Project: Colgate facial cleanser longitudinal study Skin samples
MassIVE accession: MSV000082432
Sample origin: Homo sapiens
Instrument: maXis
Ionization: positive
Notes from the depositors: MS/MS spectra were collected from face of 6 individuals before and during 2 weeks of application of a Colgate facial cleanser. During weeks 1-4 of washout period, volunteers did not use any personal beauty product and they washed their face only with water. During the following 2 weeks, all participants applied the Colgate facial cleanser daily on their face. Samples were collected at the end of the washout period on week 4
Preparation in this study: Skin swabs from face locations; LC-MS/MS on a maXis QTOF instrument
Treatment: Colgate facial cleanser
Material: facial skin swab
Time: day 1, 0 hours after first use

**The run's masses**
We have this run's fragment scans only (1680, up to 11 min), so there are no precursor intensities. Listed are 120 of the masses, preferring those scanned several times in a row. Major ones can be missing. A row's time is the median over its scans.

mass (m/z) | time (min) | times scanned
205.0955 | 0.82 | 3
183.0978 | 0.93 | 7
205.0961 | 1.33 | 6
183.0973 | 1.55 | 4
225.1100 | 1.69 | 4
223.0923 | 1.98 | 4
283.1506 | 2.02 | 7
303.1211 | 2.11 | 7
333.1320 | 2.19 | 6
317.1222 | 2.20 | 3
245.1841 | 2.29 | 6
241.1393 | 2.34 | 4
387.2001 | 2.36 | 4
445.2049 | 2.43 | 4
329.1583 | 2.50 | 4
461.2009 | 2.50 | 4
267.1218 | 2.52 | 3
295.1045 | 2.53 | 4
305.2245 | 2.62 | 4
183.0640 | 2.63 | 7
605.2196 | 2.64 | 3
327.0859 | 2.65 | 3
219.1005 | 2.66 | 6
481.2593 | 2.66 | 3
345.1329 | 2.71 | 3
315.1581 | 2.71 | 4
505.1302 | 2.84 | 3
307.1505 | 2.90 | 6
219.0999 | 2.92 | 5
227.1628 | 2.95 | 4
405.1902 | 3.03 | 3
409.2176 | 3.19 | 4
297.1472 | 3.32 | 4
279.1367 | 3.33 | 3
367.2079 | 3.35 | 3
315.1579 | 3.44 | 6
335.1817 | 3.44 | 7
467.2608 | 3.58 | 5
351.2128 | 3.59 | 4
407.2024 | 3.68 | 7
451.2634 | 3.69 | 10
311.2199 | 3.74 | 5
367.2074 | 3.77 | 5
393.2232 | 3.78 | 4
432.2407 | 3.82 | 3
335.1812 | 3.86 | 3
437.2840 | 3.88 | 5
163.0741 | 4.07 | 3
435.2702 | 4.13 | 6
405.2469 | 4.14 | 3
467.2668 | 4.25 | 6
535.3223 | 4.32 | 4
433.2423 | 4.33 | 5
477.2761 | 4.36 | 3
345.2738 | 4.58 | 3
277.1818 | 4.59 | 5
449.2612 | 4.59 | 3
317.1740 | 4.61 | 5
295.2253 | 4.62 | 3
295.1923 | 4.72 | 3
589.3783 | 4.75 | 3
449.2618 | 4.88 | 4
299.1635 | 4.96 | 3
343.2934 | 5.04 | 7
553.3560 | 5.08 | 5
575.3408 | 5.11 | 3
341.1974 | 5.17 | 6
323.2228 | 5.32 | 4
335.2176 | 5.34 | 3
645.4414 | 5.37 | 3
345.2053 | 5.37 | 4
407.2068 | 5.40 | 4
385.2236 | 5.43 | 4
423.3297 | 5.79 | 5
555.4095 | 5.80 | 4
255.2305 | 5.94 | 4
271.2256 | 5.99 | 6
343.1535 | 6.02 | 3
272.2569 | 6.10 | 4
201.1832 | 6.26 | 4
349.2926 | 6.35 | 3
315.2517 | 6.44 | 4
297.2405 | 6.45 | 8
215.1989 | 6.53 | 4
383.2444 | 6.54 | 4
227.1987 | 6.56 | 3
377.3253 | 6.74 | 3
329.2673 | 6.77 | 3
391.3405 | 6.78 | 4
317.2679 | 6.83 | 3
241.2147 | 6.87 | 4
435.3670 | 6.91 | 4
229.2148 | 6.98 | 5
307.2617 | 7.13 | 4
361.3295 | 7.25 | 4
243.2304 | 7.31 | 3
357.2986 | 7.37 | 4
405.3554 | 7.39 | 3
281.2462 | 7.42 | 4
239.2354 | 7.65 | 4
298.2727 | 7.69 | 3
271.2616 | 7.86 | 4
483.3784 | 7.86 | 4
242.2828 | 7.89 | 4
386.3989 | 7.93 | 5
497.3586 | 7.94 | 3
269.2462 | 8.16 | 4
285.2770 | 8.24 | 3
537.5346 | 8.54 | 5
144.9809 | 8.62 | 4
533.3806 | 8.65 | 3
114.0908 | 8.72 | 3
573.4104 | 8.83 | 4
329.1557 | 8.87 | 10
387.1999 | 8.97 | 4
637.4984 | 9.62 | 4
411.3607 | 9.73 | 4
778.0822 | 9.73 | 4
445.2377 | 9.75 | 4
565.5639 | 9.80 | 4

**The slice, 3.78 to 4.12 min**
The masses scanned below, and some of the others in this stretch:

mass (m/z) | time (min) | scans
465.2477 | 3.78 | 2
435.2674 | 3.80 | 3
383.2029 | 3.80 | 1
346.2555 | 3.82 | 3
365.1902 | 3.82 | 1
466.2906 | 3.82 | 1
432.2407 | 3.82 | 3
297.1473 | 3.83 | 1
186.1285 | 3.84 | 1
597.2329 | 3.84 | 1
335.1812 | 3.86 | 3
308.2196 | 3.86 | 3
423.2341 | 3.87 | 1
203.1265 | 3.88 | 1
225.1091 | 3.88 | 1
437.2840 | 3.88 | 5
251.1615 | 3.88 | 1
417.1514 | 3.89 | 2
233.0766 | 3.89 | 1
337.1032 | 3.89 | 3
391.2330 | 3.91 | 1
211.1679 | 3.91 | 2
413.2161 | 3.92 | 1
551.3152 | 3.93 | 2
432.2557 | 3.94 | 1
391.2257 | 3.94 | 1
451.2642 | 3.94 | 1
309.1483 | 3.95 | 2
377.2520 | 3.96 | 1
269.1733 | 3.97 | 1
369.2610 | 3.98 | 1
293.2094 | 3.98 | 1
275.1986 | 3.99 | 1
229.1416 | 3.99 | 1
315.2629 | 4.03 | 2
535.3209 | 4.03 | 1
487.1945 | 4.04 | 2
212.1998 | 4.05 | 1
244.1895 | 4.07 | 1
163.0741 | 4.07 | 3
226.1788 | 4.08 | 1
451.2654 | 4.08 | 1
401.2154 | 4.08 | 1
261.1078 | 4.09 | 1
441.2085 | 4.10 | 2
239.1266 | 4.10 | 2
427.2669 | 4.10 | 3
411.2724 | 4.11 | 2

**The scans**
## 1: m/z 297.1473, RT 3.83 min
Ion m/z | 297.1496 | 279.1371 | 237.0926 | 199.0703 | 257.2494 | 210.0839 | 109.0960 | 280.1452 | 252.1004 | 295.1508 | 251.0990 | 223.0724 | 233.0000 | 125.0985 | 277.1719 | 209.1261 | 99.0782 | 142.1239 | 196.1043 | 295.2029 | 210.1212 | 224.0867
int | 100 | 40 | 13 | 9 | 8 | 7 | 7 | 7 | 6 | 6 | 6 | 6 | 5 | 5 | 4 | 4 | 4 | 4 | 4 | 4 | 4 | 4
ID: Best ion formula, uncertain: C19H21O3+.

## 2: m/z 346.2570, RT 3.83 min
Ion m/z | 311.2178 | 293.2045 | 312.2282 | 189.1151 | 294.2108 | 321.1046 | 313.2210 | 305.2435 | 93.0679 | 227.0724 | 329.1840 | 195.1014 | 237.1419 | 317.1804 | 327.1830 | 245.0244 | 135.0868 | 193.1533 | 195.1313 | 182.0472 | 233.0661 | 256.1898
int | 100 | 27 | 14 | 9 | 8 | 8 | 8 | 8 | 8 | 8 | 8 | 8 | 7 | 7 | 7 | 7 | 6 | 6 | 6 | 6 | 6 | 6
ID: Best ion formula, uncertain: C18H36NO5+. A better scan would help confirm this.

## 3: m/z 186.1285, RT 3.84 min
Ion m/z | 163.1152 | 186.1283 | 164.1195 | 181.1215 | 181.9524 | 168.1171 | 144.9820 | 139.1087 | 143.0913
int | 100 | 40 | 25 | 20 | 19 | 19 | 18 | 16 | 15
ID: Neutral losses: H2O to 168.1171. Formula: undetermined. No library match.

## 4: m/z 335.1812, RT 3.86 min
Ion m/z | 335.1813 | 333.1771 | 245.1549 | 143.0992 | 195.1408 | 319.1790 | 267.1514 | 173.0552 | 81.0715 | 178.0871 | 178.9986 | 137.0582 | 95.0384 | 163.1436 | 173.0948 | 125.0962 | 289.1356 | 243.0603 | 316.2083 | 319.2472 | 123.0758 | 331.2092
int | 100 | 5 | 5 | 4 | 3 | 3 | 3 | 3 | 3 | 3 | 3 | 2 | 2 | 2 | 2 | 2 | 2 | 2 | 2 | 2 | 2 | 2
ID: Best ion formula, uncertain: C17H28NaO5+. A better scan would help confirm this.

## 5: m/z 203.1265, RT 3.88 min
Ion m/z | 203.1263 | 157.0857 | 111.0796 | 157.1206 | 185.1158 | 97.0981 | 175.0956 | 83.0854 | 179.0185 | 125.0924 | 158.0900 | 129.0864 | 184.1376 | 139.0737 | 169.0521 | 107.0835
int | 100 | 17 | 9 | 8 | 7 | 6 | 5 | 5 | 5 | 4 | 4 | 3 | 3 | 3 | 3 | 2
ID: Likely formula C10H18O4 ([M+H]+, ion C10H19O4+). A better scan would help confirm this. Confidence 0.87.
Peaks: 83.0854 C6H11+ | 111.0796 C7H11O+ (loss of C3H8O3) | 157.0857 C8H13O3+ (loss of C2H6O) | 175.0956 C8H15O4+ (loss of C2H4) | 185.1158 C10H17O3+ (loss of H2O) | 203.1263 C10H19O4+ (precursor)

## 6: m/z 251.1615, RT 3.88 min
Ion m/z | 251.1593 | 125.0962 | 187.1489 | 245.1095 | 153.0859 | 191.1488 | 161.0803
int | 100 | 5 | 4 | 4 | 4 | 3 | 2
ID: Best ion formula, uncertain: C13H24NaO3+. A better scan would help confirm this.

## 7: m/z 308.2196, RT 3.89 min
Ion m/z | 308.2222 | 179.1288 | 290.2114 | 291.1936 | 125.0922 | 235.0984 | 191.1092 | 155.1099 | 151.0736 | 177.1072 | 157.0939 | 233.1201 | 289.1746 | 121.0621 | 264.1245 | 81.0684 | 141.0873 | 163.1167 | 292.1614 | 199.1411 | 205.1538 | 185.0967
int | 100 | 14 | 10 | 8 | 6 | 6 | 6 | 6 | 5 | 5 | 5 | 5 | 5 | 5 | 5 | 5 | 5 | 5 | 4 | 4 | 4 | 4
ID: Composition C18H30NO3+; not identified further. A better scan would help confirm this.

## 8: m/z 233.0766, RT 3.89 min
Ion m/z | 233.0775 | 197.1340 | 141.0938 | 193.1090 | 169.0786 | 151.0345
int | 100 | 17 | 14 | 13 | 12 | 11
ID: Composition C11H14NaO4+; not identified further. A better scan would help confirm this.

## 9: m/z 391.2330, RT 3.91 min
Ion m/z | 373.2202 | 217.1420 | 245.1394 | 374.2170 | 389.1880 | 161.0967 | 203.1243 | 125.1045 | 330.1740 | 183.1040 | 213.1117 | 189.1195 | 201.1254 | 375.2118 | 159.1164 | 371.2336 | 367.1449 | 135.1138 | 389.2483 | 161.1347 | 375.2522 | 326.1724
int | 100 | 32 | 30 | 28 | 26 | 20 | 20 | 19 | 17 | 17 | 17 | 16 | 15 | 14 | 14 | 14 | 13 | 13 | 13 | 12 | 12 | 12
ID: Composition C19H35O8+; not identified further. A better scan would help confirm this.

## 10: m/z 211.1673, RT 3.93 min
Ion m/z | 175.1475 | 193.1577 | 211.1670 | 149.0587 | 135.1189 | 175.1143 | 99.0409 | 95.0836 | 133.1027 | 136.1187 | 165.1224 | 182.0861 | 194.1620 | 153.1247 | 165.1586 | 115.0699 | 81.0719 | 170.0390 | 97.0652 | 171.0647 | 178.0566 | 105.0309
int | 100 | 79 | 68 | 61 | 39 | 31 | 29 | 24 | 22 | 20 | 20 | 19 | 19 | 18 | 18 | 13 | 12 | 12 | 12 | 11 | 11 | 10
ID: Composition C13H23O2+; not identified further. A better scan would help confirm this. Much of the strong signal is not assigned to this ion.

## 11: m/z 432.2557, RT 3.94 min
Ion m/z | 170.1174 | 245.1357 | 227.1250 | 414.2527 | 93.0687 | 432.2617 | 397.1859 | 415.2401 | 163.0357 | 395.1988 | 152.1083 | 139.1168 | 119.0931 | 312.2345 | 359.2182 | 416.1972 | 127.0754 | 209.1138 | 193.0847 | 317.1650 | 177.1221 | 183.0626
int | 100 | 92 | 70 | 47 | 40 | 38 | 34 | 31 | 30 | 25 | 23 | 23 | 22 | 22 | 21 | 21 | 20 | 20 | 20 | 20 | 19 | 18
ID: Formula: undetermined. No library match.

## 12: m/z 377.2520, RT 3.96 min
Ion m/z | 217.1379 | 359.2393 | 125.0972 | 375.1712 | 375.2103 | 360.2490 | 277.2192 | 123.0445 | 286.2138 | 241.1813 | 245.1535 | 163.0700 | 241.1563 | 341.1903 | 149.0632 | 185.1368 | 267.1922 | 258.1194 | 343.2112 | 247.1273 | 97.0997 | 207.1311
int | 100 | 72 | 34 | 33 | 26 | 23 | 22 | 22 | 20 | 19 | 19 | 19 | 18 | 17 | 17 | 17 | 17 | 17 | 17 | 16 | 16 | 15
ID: Neutral losses: H2O to 359.2393. By mass alone: 125.0972 C8H13O+, 97.0997 C7H13+. Formula: undetermined. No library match.

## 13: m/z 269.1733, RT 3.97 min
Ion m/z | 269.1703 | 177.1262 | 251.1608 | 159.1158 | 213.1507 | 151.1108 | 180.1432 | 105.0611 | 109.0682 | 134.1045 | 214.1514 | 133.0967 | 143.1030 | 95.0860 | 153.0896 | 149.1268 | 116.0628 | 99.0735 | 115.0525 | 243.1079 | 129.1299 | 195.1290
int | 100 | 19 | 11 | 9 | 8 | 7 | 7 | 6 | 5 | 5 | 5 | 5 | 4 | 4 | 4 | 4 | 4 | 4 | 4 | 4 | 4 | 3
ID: By mass alone: 95.0860 C7H11+. Formula: undetermined. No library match.

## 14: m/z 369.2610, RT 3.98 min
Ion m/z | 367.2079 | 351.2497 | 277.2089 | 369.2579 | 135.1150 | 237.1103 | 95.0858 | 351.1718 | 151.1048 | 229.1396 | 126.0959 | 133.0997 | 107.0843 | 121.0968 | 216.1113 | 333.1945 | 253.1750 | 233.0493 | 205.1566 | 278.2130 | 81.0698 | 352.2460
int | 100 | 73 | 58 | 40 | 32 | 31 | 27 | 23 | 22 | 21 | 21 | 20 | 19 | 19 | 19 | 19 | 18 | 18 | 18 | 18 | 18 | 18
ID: Best ion formula, uncertain: C21H37O5+. A better scan would help confirm this. Much of the strong signal is not assigned to this ion.

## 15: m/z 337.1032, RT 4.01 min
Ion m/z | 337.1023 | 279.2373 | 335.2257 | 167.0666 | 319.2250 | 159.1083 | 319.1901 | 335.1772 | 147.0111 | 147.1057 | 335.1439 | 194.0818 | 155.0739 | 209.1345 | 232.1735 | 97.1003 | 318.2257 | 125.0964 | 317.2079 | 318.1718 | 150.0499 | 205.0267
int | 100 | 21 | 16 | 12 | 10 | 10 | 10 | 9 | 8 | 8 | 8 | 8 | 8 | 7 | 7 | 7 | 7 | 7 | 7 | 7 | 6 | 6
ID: Best ion formula, uncertain: C18H18NaO5+. This ion alone may not settle the call.

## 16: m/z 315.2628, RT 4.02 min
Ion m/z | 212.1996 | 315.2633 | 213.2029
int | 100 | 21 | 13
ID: [M+H]+ of C17H34N2O3; best candidate, uncertain: 2-[3-(decanoylamino)propyl-dimethylazaniumyl]acetate, CCCCCCCCCC(=O)NCCC[N+](C)(C)CC(=O)[O-]. Confidence 0.54.
Chance of each structure for C17H34N2O3 [M+H]+: 0.54 2-[3-(decanoylamino)propyl-dimethylazaniumyl]acetate, CCCCCCCCCC(=O)NCCC[N+](C)(C)CC(=O)[O-] | 0.46 not listed
Peaks: 212.1996 C13H26NO+ | 315.2633 C17H35N2O3+ (precursor)

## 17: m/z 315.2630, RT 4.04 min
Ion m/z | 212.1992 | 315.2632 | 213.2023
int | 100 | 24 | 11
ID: [M+H]+ of C17H34N2O3; best candidate, uncertain: 2-[3-(decanoylamino)propyl-dimethylazaniumyl]acetate, CCCCCCCCCC(=O)NCCC[N+](C)(C)CC(=O)[O-]. Confidence 0.68.
Chance of each structure for C17H34N2O3 [M+H]+: 0.68 2-[3-(decanoylamino)propyl-dimethylazaniumyl]acetate, CCCCCCCCCC(=O)NCCC[N+](C)(C)CC(=O)[O-] | 0.32 not listed
Peaks: 212.1992 C13H26NO+ | 315.2632 C17H35N2O3+ (precursor)

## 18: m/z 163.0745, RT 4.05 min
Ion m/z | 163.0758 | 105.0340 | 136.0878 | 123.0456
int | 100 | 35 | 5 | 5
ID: Likely formula C10H10O2 ([M+H]+, ion C10H11O2+). Confidence 0.87.
Chance of each structure for C10H10O2 [M+H]+: 0.35 Allyl benzoate, C=CCOC(=O)c1ccccc1 | 0.11 4-methylidene-3-prop-1-en-2-yloxycyclohexa-2,5-dien-1-one, C=C(C)OC1=CC(=O)C=CC1=C | 0.10 prop-1-en-2-yl benzoate, C=C(C)OC(=O)c1ccccc1 | 0.44 not listed
Peaks: 105.0340 C7H5O+ (loss of C3H6O) | 163.0758 C10H11O2+ (precursor)

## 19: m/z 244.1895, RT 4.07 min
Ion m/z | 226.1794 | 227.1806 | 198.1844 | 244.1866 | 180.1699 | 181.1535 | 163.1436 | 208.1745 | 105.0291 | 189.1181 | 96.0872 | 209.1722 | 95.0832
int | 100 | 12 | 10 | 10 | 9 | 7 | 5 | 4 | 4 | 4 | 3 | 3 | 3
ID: Likely formula C13H25NO3 ([M+H]+, ion C13H26NO3+). A better scan would help confirm this. Confidence 0.93.
Peaks: 198.1844 C12H24NO+ (loss of CH2O2) | 226.1794 C13H24NO2+ (loss of H2O)

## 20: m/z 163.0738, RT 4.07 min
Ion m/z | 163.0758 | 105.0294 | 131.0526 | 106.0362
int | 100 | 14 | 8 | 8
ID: Best ion formula, uncertain: C10H11O2+. A better scan would help confirm this.

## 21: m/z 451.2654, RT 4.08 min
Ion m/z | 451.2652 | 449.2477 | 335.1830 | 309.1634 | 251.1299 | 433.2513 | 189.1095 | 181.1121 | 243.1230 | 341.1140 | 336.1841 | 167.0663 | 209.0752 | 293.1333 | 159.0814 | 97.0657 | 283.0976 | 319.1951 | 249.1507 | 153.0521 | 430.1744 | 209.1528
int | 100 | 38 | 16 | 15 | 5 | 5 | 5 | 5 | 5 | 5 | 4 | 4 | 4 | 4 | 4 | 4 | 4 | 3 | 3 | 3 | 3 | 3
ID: By mass alone: 97.0657 C6H9O+. Formula: undetermined. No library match.

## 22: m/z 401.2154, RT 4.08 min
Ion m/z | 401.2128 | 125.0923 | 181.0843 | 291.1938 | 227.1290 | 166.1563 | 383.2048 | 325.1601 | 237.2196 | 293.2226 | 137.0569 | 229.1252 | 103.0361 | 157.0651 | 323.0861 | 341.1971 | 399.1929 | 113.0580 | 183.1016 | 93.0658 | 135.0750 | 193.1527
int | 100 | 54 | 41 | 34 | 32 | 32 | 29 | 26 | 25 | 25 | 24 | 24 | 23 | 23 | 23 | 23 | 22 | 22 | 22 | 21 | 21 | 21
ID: Best ion formula, uncertain: C20H33O8+. This ion alone may not settle the call. Much of the strong signal is not assigned to this ion.

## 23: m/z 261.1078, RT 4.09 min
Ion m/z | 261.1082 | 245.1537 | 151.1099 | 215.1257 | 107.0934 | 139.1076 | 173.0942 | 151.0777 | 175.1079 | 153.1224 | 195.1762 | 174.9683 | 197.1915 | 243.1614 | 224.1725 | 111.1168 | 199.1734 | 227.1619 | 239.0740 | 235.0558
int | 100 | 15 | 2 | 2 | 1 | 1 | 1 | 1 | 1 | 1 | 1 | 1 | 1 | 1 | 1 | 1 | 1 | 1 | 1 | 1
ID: Best ion formula, uncertain: C13H18NaO4+. A better scan would help confirm this.

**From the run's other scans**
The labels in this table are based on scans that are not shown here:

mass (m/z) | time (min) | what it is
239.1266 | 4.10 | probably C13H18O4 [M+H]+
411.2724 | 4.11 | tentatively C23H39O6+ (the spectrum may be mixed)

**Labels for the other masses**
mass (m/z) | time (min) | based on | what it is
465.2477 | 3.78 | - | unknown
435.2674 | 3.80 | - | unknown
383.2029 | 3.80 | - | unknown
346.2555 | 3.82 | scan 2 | tentatively C18H36NO5+
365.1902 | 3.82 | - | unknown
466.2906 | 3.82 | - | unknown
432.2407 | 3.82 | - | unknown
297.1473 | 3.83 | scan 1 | tentatively C19H21O3+
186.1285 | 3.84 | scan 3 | unknown
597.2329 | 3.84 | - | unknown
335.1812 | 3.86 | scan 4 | tentatively C17H28NaO5+
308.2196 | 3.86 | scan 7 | probably C18H30NO3+
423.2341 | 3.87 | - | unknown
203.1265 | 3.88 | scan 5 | probably C10H18O4 [M+H]+
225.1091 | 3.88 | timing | probably [M+Na]+ of the molecule that gives 203.1265 (C10H18O4)
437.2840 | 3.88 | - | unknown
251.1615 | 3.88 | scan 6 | tentatively C13H24NaO3+
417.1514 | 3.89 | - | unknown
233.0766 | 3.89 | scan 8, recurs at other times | probably C11H14NaO4+ (perhaps background, or a peak's tail)
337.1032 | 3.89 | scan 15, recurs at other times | tentatively C18H18NaO5+ (perhaps background, or a peak's tail)
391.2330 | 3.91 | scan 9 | probably C19H35O8+
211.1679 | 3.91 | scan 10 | probably C13H23O2+ (the spectrum may be mixed)
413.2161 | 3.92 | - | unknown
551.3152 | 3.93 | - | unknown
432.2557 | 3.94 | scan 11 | unknown
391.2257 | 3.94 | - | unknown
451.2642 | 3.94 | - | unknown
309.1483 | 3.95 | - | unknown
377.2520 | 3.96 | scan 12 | unknown
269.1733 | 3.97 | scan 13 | unknown
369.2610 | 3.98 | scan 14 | tentatively C21H37O5+ (the spectrum may be mixed)
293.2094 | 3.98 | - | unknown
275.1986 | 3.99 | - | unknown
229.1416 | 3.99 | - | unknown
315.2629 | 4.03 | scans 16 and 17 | tentatively 2-[3-(decanoylamino)propyl-dimethylazaniumyl]acetate, C17H34N2O3 [M+H]+, usually a lab contaminant
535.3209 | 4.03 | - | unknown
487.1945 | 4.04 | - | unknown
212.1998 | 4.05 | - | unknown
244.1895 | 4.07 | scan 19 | probably C13H25NO3 [M+H]+
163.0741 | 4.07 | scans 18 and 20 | probably C10H10O2 [M+H]+
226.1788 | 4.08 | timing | probably [M+H-H2O]+ of the molecule that gives 244.1895 (C13H25NO3)
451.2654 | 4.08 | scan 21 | unknown
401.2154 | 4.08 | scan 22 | tentatively C20H33O8+ (the spectrum may be mixed)
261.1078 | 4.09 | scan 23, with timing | probably [M+Na]+ of the molecule that gives 239.1266 (C13H18O4)
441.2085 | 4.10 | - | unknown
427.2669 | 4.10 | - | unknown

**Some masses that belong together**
- At 3.88 min, 2 masses probably come from one molecule, C10H18O4: 203.1265 [M+H]+ and 225.1091 [M+Na]+.
- At 4.07 min, 2 masses probably come from one molecule, C13H25NO3: 244.1895 [M+H]+ and 226.1788 [M+H-H2O]+.
- At 4.10 min, 2 masses probably come from one molecule, C13H18O4: 239.1266 [M+H]+ and 261.1078 [M+Na]+.